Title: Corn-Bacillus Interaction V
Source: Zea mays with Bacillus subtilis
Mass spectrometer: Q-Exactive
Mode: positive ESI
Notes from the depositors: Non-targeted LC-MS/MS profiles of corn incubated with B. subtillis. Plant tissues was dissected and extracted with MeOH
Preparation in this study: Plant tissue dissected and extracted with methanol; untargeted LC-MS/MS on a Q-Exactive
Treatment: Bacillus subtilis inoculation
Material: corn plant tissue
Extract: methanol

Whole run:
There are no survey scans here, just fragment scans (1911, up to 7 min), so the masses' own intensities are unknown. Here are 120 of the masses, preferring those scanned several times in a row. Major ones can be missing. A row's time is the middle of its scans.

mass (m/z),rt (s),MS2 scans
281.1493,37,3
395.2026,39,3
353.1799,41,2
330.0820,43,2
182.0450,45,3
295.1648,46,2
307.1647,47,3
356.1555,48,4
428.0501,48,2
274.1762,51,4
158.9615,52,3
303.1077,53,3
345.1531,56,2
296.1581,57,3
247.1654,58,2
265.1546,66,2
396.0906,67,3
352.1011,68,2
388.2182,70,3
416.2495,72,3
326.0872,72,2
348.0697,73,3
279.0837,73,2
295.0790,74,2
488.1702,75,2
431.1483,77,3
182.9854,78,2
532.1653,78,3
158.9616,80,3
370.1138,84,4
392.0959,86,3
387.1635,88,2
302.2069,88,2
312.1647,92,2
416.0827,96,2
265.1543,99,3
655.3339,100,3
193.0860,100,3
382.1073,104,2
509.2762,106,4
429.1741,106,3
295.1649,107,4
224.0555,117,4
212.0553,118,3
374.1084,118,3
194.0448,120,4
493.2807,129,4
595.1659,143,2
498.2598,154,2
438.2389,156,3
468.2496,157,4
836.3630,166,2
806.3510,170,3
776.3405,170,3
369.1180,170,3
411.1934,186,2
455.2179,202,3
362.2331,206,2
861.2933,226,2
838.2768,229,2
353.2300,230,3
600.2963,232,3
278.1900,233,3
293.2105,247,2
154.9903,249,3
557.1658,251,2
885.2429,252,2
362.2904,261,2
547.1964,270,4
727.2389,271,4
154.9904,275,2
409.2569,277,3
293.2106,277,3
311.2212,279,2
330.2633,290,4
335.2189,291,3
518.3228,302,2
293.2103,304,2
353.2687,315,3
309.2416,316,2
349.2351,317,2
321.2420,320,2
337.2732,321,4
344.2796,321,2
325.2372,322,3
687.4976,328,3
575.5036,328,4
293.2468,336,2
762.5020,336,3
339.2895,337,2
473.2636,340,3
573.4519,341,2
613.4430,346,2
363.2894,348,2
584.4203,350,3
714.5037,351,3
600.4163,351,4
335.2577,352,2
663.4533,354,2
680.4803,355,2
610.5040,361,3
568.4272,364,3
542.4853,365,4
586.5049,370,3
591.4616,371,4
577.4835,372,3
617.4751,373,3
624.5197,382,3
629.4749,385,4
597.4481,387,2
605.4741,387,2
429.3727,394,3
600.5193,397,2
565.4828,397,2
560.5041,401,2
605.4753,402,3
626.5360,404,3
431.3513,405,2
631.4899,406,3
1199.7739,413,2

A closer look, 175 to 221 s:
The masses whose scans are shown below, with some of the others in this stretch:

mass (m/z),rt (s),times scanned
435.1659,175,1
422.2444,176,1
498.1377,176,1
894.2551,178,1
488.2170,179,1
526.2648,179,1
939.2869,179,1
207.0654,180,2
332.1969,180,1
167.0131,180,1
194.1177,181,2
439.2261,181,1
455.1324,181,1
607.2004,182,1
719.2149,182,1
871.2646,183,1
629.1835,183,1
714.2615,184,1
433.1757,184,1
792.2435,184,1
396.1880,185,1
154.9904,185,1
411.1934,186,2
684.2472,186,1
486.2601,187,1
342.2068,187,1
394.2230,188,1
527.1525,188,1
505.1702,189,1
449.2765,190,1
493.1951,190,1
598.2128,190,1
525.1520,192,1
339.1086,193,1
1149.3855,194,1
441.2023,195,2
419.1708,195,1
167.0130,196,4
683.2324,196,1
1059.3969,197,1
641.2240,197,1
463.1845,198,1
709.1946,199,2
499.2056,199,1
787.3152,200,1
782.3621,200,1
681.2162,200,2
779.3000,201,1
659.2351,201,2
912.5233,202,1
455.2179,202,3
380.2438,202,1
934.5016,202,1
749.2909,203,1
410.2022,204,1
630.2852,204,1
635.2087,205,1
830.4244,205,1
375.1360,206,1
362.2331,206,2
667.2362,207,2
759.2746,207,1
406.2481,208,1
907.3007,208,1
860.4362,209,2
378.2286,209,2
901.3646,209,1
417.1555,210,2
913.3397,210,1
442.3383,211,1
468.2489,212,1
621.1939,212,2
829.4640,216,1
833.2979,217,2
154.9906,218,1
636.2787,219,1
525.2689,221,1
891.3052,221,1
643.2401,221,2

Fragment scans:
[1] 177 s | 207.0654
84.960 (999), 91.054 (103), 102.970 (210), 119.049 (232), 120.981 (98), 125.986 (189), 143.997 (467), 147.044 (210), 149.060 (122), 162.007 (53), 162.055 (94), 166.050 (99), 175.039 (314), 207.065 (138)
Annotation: Probably not a sample metabolite as such: calcium adduct ion, CaC5H15N2O4+. (p = 0.87)

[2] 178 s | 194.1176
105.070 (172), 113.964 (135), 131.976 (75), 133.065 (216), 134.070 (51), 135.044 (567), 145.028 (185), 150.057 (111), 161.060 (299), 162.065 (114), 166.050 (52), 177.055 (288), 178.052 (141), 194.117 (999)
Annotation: Composition C11H16NO2+; not identified further.

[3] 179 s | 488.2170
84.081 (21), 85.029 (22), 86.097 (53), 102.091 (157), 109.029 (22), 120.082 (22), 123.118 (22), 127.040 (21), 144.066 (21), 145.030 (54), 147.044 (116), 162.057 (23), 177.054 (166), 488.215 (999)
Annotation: Low-mass fragments fit 144.066 C6H10NO3+, 123.118 C9H15+, 109.029 C6H5O2+, 86.097 C5H12N+, 85.029 C4H5O2+, 84.081 C5H10N+. Commonly read as 86.097 (leucine or isoleucine immonium), though other structures fit.

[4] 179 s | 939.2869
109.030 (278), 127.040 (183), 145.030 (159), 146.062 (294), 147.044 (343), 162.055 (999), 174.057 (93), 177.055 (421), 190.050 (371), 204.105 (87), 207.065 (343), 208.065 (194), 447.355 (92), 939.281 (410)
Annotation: Low-mass fragments fit 109.030 C6H5O2+.

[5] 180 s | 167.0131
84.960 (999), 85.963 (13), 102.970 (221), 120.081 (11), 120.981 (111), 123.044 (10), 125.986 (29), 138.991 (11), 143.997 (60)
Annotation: Reads as inorganic or metal-containing ion. (p = 0.80)

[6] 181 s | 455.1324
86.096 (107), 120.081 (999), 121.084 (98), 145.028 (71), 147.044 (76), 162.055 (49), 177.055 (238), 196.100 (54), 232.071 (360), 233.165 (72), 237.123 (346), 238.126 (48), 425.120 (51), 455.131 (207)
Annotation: Low-mass fragments fit 120.081 C8H10N+, 86.096 C5H12N+. Commonly read as 120.081 (phenylalanine immonium), though other structures fit.

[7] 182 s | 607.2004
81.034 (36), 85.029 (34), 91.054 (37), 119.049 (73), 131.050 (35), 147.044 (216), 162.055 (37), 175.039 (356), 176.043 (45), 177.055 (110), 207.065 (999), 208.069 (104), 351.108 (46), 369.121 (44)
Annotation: Likely formula C29H34O14 ([M+H]+, ion C29H35O14+). (p = 0.86). Likely class: Cinnamic acids and derivatives.
Peaks: 119.049 C8H7O+ | 147.044 C9H7O2+ | 175.039 C10H7O3+ | 177.055 C10H9O3+ | 207.065 C11H11O4+ | 351.108 C17H19O8+ | 369.121 C17H21O9+

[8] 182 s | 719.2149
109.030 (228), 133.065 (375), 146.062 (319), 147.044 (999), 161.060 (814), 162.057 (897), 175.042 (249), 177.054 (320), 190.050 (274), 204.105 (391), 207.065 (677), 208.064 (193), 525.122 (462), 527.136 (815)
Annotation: Tentative composition C32H40NaO17+. (p = 0.53).
Peaks: 109.030 C6H5O2+ | 133.065 C9H9O+ | 147.044 C9H7O2+ | 161.060 C10H9O2+ | 177.054 C10H9O3+ | 207.065 C11H11O4+

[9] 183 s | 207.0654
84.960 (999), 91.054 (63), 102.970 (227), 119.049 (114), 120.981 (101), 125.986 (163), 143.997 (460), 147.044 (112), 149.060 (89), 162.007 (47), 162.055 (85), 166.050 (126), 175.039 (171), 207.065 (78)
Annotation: Probably not a sample metabolite as such: calcium adduct ion, CaC5H15N2O4+. (p = 0.87)

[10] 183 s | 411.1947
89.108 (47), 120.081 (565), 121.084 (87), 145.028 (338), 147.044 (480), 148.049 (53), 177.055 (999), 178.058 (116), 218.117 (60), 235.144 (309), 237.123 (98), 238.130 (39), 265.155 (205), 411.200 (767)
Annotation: Low-mass fragments fit 120.081 C8H10N+. Commonly read as 120.081 (phenylalanine immonium), though other structures fit.

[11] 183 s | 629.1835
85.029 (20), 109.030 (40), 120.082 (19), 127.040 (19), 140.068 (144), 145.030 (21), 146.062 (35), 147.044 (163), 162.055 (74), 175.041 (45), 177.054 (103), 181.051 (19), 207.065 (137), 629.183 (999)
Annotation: Comes out with scan 7, and together they fit one molecule, C29H34O14, as [M+H]+ there and [M+Na]+ here. From this scan alone: Low-mass fragments fit 120.082 C8H10N+, 109.030 C6H5O2+, 85.029 C4H5O2+.

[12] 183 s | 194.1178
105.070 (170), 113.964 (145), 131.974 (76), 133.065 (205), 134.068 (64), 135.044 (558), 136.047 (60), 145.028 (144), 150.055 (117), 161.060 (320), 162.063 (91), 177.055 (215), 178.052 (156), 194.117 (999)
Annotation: Likely formula C11H15NO2 ([M+H]+, ion C11H16NO2+).

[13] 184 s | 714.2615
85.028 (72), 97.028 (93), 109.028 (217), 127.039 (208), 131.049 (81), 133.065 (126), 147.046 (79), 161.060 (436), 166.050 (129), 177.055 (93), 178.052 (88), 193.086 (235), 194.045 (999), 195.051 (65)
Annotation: Low-mass fragments fit 85.028 C4H5O2+.

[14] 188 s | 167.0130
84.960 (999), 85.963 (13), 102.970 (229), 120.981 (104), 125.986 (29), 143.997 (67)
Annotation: Reads as inorganic or metal-containing ion. (p = 0.80)

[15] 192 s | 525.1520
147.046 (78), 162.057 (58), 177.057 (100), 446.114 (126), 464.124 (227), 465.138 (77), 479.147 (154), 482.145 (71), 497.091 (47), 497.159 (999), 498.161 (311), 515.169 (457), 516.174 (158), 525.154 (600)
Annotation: Precursor loses CO to 497.159, CH2O2 to 479.147.

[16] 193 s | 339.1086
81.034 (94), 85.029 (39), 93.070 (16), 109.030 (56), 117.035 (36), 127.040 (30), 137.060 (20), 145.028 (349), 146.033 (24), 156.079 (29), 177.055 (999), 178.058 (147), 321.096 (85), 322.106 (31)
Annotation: Tentatively HY-N2723, COc1cc(C=CC(=O)OCC2OC(O)C(O)C(O)C2O)ccc1O or a related isomer (C16H20O9, [M+H-H2O]+). (p = 0.51). Likely class: Cinnamic acids and derivatives.
Peaks: 81.034 C5H5O+ | 109.030 C6H5O2+ | 145.028 C9H5O2+ | 177.055 C10H9O3+ | 321.096 C16H17O7+ (H2O lost)
Structure candidates for C16H20O9 [M+H-H2O]+, most likely first: 0.19 HY-N2723, COc1cc(C=CC(=O)OCC2OC(O)C(O)C(O)C2O)ccc1O | 0.14 Feruloyl Hexoside, COc1cc(C=CC(=O)OC2OC(CO)C(O)C(O)C2O)ccc1O | 0.67 none of these

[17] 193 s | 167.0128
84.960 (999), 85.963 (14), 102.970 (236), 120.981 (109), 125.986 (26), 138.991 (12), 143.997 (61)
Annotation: Reads as inorganic or metal-containing ion. (p = 0.80)

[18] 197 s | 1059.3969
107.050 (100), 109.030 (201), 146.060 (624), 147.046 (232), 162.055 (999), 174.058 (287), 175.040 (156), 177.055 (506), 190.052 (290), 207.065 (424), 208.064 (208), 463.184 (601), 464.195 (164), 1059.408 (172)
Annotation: Low-mass fragments fit 109.030 C6H5O2+, 107.050 C7H7O+.

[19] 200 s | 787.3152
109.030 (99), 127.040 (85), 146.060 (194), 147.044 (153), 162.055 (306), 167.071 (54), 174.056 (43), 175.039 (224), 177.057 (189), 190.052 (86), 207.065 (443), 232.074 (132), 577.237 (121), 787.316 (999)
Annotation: Low-mass fragments fit 109.030 C6H5O2+.

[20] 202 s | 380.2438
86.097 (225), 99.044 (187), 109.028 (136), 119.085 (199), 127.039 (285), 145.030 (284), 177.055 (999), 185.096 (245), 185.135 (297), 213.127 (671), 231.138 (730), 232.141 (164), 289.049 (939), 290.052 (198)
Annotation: Tentative composition C21H34NO5+. A better scan would help confirm this. (p = 0.74).
Peaks: 86.097 C5H12N+ | 99.044 C5H7O2+ | 109.028 C6H5O2+ | 119.085 C9H11+ | 127.039 C6H7O3+ | 177.055 C10H9O3+ | 185.096 C13H13O+ | 231.138 C15H19O2+

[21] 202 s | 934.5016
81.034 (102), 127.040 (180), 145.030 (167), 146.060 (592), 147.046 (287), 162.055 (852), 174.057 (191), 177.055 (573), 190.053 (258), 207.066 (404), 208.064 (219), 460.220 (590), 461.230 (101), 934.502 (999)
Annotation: Low-mass fragments fit 81.034 C5H5O+.

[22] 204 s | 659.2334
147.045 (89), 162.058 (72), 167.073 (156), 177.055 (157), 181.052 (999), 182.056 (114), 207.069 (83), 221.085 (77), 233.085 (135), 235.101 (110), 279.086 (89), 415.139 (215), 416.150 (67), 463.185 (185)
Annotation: Likely formula C33H38O14 ([M+H]+, ion C33H39O14+). Some main peaks are unassigned, so the spectrum may be mixed.

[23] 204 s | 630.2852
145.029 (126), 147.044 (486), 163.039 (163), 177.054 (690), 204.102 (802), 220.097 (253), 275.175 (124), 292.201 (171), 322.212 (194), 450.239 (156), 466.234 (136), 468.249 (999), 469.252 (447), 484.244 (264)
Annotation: Tentatively COc1cc(C=CC(=O)NCCCCN(CCCNC(=O)C=Cc2ccc(O)cc2)C(=O)C=Cc2ccc(O)c(O)c2)ccc1O or a related isomer (C35H39N3O8, [M+H]+). (p = 0.52). Likely class: Cinnamic acids and derivatives.
Peaks: 145.029 C9H5O2+ | 147.044 C9H7O2+ | 163.039 C9H7O3+ | 177.054 C10H9O3+ | 204.102 C12H14NO2+ | 220.097 C12H14NO3+ | 275.175 C16H23N2O2+ | 292.201 C16H26N3O2+ | 322.212 C17H28N3O3+ | 450.239 C26H32N3O4+ | 466.234 C26H32N3O5+ | 468.249 C26H34N3O5+ | 484.244 C26H34N3O6+
Structure candidates for C35H39N3O8 [M+H]+, most likely first: 0.35 COc1cc(C=CC(=O)NCCCCN(CCCNC(=O)C=Cc2ccc(O)cc2)C(=O)C=Cc2ccc(O)c(O)c2)ccc1O | 0.18 COc1cc(C=CC(=O)NCCCN(CCCCNC(=O)C=Cc2ccc(O)cc2)C(=O)C=Cc2ccc(O)c(O)c2)ccc1O | 0.03 COc1cc(C=CC(=O)N(CCCCN(CCCN)C(=O)C=Cc2ccc(O)cc2)C(=O)C=Cc2ccc(O)c(O)c2)ccc1O | 0.44 none of these

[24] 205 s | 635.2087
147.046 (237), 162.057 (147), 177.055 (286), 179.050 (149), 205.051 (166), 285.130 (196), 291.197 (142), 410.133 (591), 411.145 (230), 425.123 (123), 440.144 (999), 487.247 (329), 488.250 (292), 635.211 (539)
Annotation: Likely formula C32H36O12 ([M+Na]+, ion C32H36NaO12+). A better scan would help confirm this. (p = 0.80).
Peaks: 177.055 C10H9O3+ | 179.050 C13H7O+ | 205.051 C11H9O4+ | 285.130 C12H22NaO6+ | 291.197 C18H27O3+ | 410.133 C21H23NaO7+• | 635.211 C32H36NaO12+ (precursor)

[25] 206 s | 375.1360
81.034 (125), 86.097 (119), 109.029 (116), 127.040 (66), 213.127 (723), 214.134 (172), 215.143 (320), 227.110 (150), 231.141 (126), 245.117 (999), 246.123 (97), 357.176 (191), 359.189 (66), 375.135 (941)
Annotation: Tentative composition C17H24N2NaO4S+. Another ion of the same compound would help confirm this. (p = 0.56).
Peaks: 81.034 C5H5O+ | 86.097 C5H12N+ | 109.029 C6H5O2+ | 215.143 C15H19O+ | 227.110 C12H19O2S+ | 375.135 C17H24N2NaO4S+ (precursor)

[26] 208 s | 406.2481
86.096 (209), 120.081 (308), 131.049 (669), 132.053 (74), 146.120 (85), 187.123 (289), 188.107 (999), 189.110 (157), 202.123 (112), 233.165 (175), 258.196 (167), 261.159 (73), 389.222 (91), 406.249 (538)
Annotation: Likely formula C25H31N3O2 ([M+H]+, ion C25H32N3O2+). (p = 0.95).
Peaks: 86.096 C5H12N+ | 120.081 C8H10N+ | 131.049 C9H7O+ | 187.123 C12H15N2+ | 188.107 C12H14NO+ | 202.123 C13H16NO+ | 233.165 C14H21N2O+ | 258.196 C16H24N3+ | 261.159 C15H21N2O2+ | 389.222 C25H29N2O2+ (NH3 lost) | 406.249 C25H32N3O2+ (precursor)
Structure candidates for C25H31N3O2 [M+H]+, most likely first: 0.26 Maytenine, O=C(C=Cc1ccccc1)NCCCCNCCCNC(=O)C=Cc1ccccc1 | 0.07 NCCCCN(CCCNC(=O)C=Cc1ccccc1)C(=O)C=Cc1ccccc1 (in silico) | 0.67 none of these

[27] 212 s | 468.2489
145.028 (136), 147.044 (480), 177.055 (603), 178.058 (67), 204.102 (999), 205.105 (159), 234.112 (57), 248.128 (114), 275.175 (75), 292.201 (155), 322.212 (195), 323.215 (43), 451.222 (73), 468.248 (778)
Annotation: Composition C26H34N3O5+; not identified further. (p = 1.00). Likely class: Cinnamic acids and derivatives.
Peaks: 145.028 C9H5O2+ | 147.044 C9H7O2+ | 177.055 C10H9O3+ | 204.102 C12H14NO2+ | 234.112 C13H16NO3+ | 248.128 C14H18NO3+ | 275.175 C16H23N2O2+ | 292.201 C16H26N3O2+ | 322.212 C17H28N3O3+ | 451.222 C26H31N2O5+ (NH3 lost) | 468.248 C26H34N3O5+ (precursor)

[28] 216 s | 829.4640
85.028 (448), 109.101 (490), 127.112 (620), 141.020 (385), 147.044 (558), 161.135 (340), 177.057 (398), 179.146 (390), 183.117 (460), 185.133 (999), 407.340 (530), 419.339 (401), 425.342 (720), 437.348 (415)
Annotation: Low-mass fragments fit 109.101 C8H13+, 85.028 C4H5O2+.

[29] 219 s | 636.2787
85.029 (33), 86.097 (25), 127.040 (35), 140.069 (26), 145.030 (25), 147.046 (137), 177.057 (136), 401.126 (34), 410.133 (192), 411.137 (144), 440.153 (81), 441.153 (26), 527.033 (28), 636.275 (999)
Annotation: Low-mass fragments fit 86.097 C5H12N+, 85.029 C4H5O2+.

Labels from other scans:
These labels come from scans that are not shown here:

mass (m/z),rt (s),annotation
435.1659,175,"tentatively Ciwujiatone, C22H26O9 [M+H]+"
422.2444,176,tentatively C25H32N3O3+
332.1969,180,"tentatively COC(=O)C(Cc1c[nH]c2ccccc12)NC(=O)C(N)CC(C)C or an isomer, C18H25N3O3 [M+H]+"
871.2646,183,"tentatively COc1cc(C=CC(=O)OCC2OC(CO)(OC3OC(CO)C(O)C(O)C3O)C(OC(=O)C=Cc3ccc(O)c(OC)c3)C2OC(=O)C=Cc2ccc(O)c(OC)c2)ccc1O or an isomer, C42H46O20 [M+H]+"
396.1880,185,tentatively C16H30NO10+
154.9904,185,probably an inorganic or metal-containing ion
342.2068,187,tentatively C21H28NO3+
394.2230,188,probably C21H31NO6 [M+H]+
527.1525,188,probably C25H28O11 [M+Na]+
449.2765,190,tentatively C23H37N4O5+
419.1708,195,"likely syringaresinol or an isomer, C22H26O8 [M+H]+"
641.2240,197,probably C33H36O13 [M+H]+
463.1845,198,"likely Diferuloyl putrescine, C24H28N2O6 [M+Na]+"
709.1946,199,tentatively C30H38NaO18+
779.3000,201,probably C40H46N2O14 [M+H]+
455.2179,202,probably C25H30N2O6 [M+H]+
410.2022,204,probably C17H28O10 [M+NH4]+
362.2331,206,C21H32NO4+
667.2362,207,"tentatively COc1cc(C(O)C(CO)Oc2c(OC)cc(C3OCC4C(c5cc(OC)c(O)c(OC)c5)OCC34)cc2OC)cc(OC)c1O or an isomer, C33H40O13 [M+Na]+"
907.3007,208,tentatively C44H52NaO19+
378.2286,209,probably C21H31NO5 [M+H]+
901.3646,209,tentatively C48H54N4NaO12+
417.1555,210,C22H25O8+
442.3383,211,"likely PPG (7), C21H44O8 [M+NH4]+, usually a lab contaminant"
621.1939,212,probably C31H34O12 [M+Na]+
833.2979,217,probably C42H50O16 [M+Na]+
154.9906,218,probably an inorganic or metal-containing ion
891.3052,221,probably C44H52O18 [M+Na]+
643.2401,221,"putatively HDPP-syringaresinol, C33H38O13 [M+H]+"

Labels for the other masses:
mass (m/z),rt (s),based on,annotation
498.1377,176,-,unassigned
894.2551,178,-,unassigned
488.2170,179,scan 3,unassigned
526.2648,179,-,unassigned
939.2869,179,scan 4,unassigned
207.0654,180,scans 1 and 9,probably a calcium adduct ion
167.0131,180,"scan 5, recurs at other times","probably an inorganic or metal-containing ion (perhaps background, or a peak's tail)"
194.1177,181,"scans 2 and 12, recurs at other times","probably C11H15NO2 [M+H]+ (perhaps background, or a peak's tail)"
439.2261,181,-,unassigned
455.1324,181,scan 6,unassigned
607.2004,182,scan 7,probably C29H34O14 [M+H]+
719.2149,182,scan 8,tentatively C32H40NaO17+
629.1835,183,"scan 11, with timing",probably [M+Na]+ of the molecule that gives 607.2004 (C29H34O14)
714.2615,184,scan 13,unassigned
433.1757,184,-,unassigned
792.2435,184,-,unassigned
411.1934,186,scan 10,unassigned
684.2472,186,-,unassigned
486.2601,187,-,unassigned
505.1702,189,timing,probably [M+H]+ of the molecule that gives 527.1525 (C25H28O11)
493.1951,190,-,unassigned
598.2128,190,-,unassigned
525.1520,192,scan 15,unassigned
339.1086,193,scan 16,"tentatively HY-N2723 or an isomer, C16H20O9 [M+H-H2O]+"
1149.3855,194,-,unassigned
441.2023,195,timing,probably [M+H]+ of the molecule that gives 463.1845 (likely Diferuloyl putrescine)
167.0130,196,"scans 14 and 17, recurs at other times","probably an inorganic or metal-containing ion (perhaps background, or a peak's tail)"
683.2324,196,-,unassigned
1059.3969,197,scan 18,unassigned
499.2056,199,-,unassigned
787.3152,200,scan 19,unassigned
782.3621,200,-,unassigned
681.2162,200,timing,probably [M+Na]+ of the molecule that gives 659.2351 (C33H38O14)
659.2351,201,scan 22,probably C33H38O14 [M+H]+ (the spectrum may be mixed)
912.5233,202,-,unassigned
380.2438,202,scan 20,tentatively C21H34NO5+
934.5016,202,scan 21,unassigned
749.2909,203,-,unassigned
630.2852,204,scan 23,"tentatively COc1cc(C=CC(=O)NCCCCN(CCCNC(=O)C=Cc2ccc(O)cc2)C(=O)C=Cc2ccc(O)c(O)c2)ccc1O or an isomer, C35H39N3O8 [M+H]+"
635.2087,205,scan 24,probably C32H36O12 [M+Na]+
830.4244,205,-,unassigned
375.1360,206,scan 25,tentatively C17H24N2NaO4S+
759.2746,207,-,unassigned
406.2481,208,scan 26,probably C25H31N3O2 [M+H]+
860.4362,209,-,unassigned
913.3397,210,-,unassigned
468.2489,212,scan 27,C26H34N3O5+
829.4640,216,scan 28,unassigned
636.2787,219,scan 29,unassigned
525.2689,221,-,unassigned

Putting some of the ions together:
- At 182 s, 2 masses probably come from one molecule, C29H34O14: 607.2004 [M+H]+ and 629.1835 [M+Na]+.
- At 188 s, 2 masses probably come from one molecule, C25H28O11: 527.1525 [M+Na]+ and 505.1702 [M+H]+.
- At 198 s, 2 masses probably come from one molecule, likely Diferuloyl putrescine (C24H28N2O6): 463.1845 [M+Na]+ and 441.2023 [M+H]+.
- At 201 s, 2 masses probably come from one molecule, C33H38O14: 659.2351 [M+H]+ and 681.2162 [M+Na]+.